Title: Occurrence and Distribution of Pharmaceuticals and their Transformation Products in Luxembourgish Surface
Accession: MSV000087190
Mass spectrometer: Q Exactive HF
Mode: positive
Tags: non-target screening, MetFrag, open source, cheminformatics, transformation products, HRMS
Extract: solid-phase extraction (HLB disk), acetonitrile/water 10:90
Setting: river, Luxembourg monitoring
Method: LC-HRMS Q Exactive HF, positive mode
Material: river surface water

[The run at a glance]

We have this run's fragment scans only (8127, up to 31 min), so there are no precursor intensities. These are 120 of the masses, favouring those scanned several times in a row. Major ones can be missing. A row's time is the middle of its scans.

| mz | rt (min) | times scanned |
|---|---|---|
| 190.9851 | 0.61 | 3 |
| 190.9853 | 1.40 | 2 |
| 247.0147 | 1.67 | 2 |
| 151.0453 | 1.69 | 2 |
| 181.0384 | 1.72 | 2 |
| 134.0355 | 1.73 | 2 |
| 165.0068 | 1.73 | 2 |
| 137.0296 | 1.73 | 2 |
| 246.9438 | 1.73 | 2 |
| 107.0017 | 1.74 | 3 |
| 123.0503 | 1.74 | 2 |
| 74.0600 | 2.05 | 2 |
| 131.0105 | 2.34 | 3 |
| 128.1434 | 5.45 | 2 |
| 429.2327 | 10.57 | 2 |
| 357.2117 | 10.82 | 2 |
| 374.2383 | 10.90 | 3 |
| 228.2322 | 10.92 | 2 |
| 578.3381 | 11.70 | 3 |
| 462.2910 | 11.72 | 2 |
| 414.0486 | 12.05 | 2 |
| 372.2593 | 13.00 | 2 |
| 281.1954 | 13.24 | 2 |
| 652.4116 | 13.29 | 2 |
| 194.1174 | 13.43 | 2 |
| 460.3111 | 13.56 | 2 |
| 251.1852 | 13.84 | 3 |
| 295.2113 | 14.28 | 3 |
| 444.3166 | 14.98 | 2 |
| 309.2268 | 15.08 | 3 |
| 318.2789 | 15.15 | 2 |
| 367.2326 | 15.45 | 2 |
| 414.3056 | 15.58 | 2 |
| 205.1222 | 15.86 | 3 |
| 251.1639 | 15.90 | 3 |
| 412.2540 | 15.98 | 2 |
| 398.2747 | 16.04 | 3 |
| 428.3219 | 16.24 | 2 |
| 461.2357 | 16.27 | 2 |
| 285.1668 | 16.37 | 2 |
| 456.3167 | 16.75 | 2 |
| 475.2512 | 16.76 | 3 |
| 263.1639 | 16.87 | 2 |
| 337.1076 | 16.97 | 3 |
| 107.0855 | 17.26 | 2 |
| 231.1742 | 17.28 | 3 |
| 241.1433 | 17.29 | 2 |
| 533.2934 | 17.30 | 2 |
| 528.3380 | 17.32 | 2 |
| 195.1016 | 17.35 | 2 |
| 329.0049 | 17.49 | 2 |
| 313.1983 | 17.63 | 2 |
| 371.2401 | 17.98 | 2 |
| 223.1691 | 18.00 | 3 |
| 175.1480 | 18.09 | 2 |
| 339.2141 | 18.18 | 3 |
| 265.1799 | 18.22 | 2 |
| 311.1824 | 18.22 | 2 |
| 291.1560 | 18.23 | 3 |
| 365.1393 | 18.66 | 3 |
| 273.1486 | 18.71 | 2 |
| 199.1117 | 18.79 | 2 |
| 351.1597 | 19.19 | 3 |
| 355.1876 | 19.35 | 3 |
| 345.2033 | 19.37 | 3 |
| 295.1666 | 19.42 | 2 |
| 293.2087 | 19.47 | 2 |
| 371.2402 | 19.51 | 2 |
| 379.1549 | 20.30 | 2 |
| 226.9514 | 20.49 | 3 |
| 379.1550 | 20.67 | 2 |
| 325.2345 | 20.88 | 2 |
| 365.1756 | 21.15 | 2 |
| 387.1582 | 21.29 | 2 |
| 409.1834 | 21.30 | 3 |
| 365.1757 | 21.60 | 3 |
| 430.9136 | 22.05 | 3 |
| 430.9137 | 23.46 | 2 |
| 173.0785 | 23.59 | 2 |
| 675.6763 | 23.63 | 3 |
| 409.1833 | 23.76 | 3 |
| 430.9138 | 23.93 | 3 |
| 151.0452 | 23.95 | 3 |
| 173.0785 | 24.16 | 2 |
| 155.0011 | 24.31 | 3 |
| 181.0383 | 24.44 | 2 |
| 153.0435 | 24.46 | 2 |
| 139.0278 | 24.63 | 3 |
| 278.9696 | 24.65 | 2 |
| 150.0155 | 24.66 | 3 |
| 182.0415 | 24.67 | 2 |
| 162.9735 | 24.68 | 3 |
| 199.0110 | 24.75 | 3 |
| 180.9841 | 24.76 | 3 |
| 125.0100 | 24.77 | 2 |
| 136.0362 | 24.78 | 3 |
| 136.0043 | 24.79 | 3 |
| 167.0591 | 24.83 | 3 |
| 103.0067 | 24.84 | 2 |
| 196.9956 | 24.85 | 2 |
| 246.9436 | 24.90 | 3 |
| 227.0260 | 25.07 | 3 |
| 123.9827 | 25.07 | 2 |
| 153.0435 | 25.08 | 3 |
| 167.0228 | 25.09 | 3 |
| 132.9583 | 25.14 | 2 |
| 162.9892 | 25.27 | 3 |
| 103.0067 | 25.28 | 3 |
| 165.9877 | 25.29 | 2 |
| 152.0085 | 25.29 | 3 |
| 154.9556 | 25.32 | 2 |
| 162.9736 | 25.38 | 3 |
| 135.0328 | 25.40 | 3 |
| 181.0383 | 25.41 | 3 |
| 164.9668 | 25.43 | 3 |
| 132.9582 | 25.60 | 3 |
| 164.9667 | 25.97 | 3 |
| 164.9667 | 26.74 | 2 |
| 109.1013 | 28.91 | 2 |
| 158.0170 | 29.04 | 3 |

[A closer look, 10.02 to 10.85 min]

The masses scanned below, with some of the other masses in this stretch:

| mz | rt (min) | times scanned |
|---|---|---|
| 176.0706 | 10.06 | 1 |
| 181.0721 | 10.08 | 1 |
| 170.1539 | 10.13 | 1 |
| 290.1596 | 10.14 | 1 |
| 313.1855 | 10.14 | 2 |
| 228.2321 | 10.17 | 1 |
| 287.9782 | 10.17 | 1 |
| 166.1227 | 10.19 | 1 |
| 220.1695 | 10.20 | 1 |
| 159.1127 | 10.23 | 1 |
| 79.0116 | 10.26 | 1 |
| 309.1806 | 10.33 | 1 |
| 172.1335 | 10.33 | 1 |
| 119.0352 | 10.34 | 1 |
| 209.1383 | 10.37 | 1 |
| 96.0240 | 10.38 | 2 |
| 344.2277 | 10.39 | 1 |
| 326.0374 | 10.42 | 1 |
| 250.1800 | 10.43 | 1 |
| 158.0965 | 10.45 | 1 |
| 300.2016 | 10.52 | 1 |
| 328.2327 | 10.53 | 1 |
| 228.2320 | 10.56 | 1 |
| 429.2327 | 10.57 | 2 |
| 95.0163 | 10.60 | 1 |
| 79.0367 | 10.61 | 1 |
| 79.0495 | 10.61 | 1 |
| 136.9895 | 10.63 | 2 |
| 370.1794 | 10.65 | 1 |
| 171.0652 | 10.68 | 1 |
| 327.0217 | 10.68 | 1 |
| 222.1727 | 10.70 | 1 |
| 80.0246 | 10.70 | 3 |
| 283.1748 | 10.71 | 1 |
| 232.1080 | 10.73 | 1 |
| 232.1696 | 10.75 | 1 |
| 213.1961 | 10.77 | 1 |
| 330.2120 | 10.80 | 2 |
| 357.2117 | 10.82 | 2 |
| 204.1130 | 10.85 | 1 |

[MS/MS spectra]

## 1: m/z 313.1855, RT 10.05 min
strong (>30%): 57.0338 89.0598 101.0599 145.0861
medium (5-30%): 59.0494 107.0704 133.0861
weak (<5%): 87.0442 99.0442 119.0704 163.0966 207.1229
Likely formula C13H28O8 ([M+H]+, ion C13H29O8+). Confidence 1.00.
Chance of each structure for C13H28O8 [M+H]+: 0.13 OCCOCCOCCOCC(O)COCCOCCO (in silico); 0.08 OCCOCCOCCOCC(CO)OCCOCCO; 0.04 OCCOCCOCC(COCCO)OCCOCCO; 0.03 pentaerythritol ethoxylate (3/4 EO/OH), OCCOCC(COCCO)(COCCO)COCCO; 0.72 not listed

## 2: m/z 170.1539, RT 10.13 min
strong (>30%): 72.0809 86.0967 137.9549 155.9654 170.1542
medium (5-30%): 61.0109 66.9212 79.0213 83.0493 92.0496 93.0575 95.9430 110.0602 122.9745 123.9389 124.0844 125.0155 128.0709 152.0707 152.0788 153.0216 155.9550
The ion is C10H20NO+.

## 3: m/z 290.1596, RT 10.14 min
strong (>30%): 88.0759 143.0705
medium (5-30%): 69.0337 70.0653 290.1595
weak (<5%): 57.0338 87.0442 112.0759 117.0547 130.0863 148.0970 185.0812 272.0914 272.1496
Likely formula C13H23NO6 ([M+H]+, ion C13H24NO6+). Confidence 0.85.

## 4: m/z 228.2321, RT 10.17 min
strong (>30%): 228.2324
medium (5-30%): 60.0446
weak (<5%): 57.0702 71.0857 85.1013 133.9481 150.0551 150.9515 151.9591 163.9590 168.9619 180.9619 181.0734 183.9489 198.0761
Likely formula C14H29NO ([M+H]+, ion C14H30NO+). Confidence 0.93.
Chance of each structure for C14H29NO [M+H]+: 0.52 N-dodecylacetamide, CCCCCCCCCCCCNC(C)=O; 0.48 not listed

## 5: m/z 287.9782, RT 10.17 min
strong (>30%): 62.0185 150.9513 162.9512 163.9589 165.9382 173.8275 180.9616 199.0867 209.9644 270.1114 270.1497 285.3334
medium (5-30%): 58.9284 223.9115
Likely inorganic or metal-containing ion. Confidence 0.65.

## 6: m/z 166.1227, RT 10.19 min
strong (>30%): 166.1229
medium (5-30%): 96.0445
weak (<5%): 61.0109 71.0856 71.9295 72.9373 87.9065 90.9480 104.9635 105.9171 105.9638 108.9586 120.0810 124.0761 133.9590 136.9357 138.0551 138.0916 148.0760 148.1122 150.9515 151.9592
Mass differences fit C2H4 to 138.0916, C3H6 to 124.0761, C2H6O to 120.0810. Best ion formula, uncertain: C10H16NO+. Another ion of the same compound would help confirm this. Confidence 0.88.

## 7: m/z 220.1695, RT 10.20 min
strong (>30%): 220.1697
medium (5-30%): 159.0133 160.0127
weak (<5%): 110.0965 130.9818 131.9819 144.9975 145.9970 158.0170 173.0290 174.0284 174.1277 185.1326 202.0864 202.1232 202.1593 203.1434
Mass differences fit NH3 to 203.1434, H2O + NH3 to 185.1326. Best ion formula, uncertain: C14H22NO+.

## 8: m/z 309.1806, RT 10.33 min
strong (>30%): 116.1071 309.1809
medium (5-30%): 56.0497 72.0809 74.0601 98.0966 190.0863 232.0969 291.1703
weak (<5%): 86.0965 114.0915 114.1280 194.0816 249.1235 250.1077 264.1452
Putatively Diacetolol (C16H24N2O4, [M+H]+): CC(=O)Nc1ccc(OCC(O)CNC(C)C)c(C(C)=O)c1

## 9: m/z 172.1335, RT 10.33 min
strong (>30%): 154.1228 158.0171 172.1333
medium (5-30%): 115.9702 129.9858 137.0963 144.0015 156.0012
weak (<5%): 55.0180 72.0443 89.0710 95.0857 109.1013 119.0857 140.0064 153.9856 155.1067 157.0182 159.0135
Mass differences fit H2O to 154.1228, H2O + NH3 to 137.0963. The ion is C9H18NO2+.

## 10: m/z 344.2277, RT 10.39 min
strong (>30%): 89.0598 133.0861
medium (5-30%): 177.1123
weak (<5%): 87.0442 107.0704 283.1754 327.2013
heptaethylene glycol, OCCOCCOCCOCCOCCOCCOCCO or a close isomer (C14H30O8, [M+NH4]+). Confidence 0.98.
Chance of each structure for C14H30O8 [M+NH4]+: 0.48 heptaethylene glycol, OCCOCCOCCOCCOCCOCCOCCO; 0.52 not listed

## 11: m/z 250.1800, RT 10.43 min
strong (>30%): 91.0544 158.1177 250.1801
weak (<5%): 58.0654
Likely formula C15H24NO2 ([M]+, ion C15H24NO2+). Confidence 0.91. Class: Benzene and substituted derivatives.
Chance of each structure for C15H24NO2 [M]+: 0.23 C[N+](C)(CCCCCC(=O)O)Cc1ccccc1 (in silico); 0.77 not listed

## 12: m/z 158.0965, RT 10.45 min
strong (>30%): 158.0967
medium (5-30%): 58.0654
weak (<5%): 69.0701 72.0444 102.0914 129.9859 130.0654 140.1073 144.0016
The ion is C11H12N+. Confidence 0.99.

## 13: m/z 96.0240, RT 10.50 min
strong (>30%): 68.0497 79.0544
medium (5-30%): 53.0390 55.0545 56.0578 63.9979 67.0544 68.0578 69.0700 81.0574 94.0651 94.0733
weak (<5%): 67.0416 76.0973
Formula: undetermined. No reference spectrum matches.

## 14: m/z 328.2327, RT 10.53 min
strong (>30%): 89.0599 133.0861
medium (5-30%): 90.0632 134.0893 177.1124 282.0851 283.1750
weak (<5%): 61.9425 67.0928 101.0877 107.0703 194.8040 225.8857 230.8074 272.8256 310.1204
Likely formula C14H30O7 ([M+NH4]+, ion C14H34NO7+). Confidence 0.93. Class: Organooxygen compounds.
Chance of each structure for C14H30O7 [M+NH4]+: 0.43 CCOCCOCCOCCOCCOCCOCCO; 0.03 CCC(O)COCCOCCOCCOCCOCCO; 0.54 not listed

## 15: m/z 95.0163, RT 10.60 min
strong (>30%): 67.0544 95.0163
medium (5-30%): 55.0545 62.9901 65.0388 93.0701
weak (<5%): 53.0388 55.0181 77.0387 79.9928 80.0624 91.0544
Mass differences fit CH4O to 62.9901. Likely formula C2H6O2S ([M+H]+, ion C2H7O2S+).

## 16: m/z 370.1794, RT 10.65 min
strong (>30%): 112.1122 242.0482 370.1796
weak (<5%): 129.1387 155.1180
C17H27N3O4S, seen as [M+H]+; assigned to Amisulpride, CCN1CCCC1CNC(=O)c1cc(S(=O)(=O)CC)c(N)cc1OC. Confidence 0.97.
Chance of each structure for C17H27N3O4S [M+H]+: 0.97 Amisulpride, CCN1CCCC1CNC(=O)c1cc(S(=O)(=O)CC)c(N)cc1OC; 0.03 not listed

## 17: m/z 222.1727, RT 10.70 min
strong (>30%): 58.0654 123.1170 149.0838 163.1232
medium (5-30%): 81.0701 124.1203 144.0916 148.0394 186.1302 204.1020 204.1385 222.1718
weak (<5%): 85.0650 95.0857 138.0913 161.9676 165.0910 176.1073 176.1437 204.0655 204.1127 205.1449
By mass alone: 163.1232 C10H15N2+, 58.0654 C3H8N+. Formula: undetermined. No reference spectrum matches.

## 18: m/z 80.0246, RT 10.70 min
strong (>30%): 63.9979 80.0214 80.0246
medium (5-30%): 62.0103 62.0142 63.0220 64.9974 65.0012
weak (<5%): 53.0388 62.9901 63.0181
Mass differences fit H2O to 62.0142. The ion is C2H7OS+. The selected precursor is its M+1 isotope peak.

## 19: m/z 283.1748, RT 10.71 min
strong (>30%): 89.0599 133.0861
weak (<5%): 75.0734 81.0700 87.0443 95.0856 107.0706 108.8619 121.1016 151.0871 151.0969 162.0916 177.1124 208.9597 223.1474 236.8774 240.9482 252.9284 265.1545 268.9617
[M+H]+ of C12H26O7, probably Hexaethylene glycol, OCCOCCOCCOCCOCCOCCO. Confidence 0.82.
Chance of each structure for C12H26O7 [M+H]+: 0.82 Hexaethylene glycol, OCCOCCOCCOCCOCCOCCO; 0.18 not listed

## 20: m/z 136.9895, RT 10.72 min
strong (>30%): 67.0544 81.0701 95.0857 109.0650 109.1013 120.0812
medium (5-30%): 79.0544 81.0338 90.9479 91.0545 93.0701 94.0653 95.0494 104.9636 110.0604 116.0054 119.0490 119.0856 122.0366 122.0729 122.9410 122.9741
Mass differences fit CH4O to 104.9636, C2H6O to 90.9479. Formula: undetermined. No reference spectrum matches.

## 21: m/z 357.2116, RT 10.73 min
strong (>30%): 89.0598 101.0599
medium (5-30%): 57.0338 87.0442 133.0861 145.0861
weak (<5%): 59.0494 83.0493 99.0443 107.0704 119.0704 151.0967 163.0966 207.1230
Likely formula C15H32O9 ([M+H]+, ion C15H33O9+). Confidence 0.99. Class: Glycerolipids.
Chance of each structure for C15H32O9 [M+H]+: 0.16 1,3-bis[2-[2-(2-hydroxyethoxy)ethoxy]ethoxy]propan-2-ol, OCCOCCOCCOCC(O)COCCOCCOCCO; 0.84 not listed

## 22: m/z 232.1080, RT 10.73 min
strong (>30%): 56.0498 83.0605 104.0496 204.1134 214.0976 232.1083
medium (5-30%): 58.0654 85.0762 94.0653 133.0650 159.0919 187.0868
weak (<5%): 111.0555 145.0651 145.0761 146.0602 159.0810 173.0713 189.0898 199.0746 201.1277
Putatively 4-Formylaminoantipyrine (C12H13N3O2, [M+H]+): c1ccccc1-n1c(=O)c(NC=O)c(C)n1C

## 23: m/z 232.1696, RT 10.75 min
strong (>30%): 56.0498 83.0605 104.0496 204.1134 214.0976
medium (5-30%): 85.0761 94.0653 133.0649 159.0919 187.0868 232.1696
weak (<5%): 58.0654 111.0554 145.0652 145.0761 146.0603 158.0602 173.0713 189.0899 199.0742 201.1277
Best ion formula, uncertain: C15H22NO+. Another ion of the same compound would help confirm this. Some main peaks are unassigned, so the spectrum may be mixed.

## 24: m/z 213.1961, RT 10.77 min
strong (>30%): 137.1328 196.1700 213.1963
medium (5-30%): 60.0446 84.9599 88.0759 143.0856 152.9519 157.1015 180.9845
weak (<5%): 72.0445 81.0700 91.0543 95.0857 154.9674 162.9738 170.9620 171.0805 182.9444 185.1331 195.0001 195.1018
The ion is C12H25N2O+. Confidence 0.99.

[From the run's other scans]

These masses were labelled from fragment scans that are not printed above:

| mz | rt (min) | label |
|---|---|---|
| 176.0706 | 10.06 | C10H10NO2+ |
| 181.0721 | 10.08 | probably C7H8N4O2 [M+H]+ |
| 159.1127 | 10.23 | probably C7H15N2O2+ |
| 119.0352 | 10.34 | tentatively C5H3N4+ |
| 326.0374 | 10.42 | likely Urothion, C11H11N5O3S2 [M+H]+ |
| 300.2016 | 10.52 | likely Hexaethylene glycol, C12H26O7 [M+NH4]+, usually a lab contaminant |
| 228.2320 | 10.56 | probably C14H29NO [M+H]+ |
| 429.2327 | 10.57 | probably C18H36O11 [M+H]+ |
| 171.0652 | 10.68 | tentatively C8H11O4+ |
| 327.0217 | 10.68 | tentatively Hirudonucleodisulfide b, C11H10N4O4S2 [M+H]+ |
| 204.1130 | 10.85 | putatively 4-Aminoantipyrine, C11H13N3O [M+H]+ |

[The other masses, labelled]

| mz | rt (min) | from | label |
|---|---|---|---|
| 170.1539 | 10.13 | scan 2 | probably C10H20NO+ |
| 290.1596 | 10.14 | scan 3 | probably C13H23NO6 [M+H]+ |
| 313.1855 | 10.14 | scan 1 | probably C13H28O8 [M+H]+ |
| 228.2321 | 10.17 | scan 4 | probably C14H29NO [M+H]+ |
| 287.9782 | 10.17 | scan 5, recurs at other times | probably an inorganic or metal-containing ion (perhaps background, or a peak's tail) |
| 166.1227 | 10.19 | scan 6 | tentatively C10H16NO+ |
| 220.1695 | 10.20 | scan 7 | tentatively C14H22NO+ |
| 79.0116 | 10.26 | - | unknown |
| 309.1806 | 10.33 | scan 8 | putatively Diacetolol, C16H24N2O4 [M+H]+ |
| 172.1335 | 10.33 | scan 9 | probably C9H18NO2+ |
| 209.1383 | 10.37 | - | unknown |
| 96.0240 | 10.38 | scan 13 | unknown |
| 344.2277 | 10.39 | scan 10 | heptaethylene glycol or an isomer, C14H30O8 [M+NH4]+, usually a lab contaminant |
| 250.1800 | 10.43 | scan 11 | probably C15H24NO2 [M]+ |
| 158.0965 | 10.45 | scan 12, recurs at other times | C11H12N+ (perhaps background, or a peak's tail) |
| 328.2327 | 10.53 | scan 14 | probably C14H30O7 [M+NH4]+ |
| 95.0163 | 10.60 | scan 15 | probably C2H6O2S [M+H]+ |
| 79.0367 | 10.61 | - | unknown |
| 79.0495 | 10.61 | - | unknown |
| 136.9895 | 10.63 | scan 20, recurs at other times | unknown (perhaps background, or a peak's tail) |
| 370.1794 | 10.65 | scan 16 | Amisulpride, C17H27N3O4S [M+H]+ |
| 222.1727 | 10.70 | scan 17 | unknown |
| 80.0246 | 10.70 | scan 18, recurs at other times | perhaps an isotope peak of C2H7OS+ (perhaps background, or a peak's tail) |
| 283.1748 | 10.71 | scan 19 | likely Hexaethylene glycol, C12H26O7 [M+H]+, usually a lab contaminant |
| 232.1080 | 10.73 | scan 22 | putatively 4-Formylaminoantipyrine, C12H13N3O2 [M+H]+ |
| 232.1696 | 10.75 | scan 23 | tentatively C15H22NO+ (the spectrum may be mixed) |
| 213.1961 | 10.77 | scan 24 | C12H25N2O+ |
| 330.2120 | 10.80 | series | likely an ethoxylated polymer, one of a series with steps of C2H4O |
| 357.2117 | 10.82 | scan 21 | probably C15H32O9 [M+H]+ |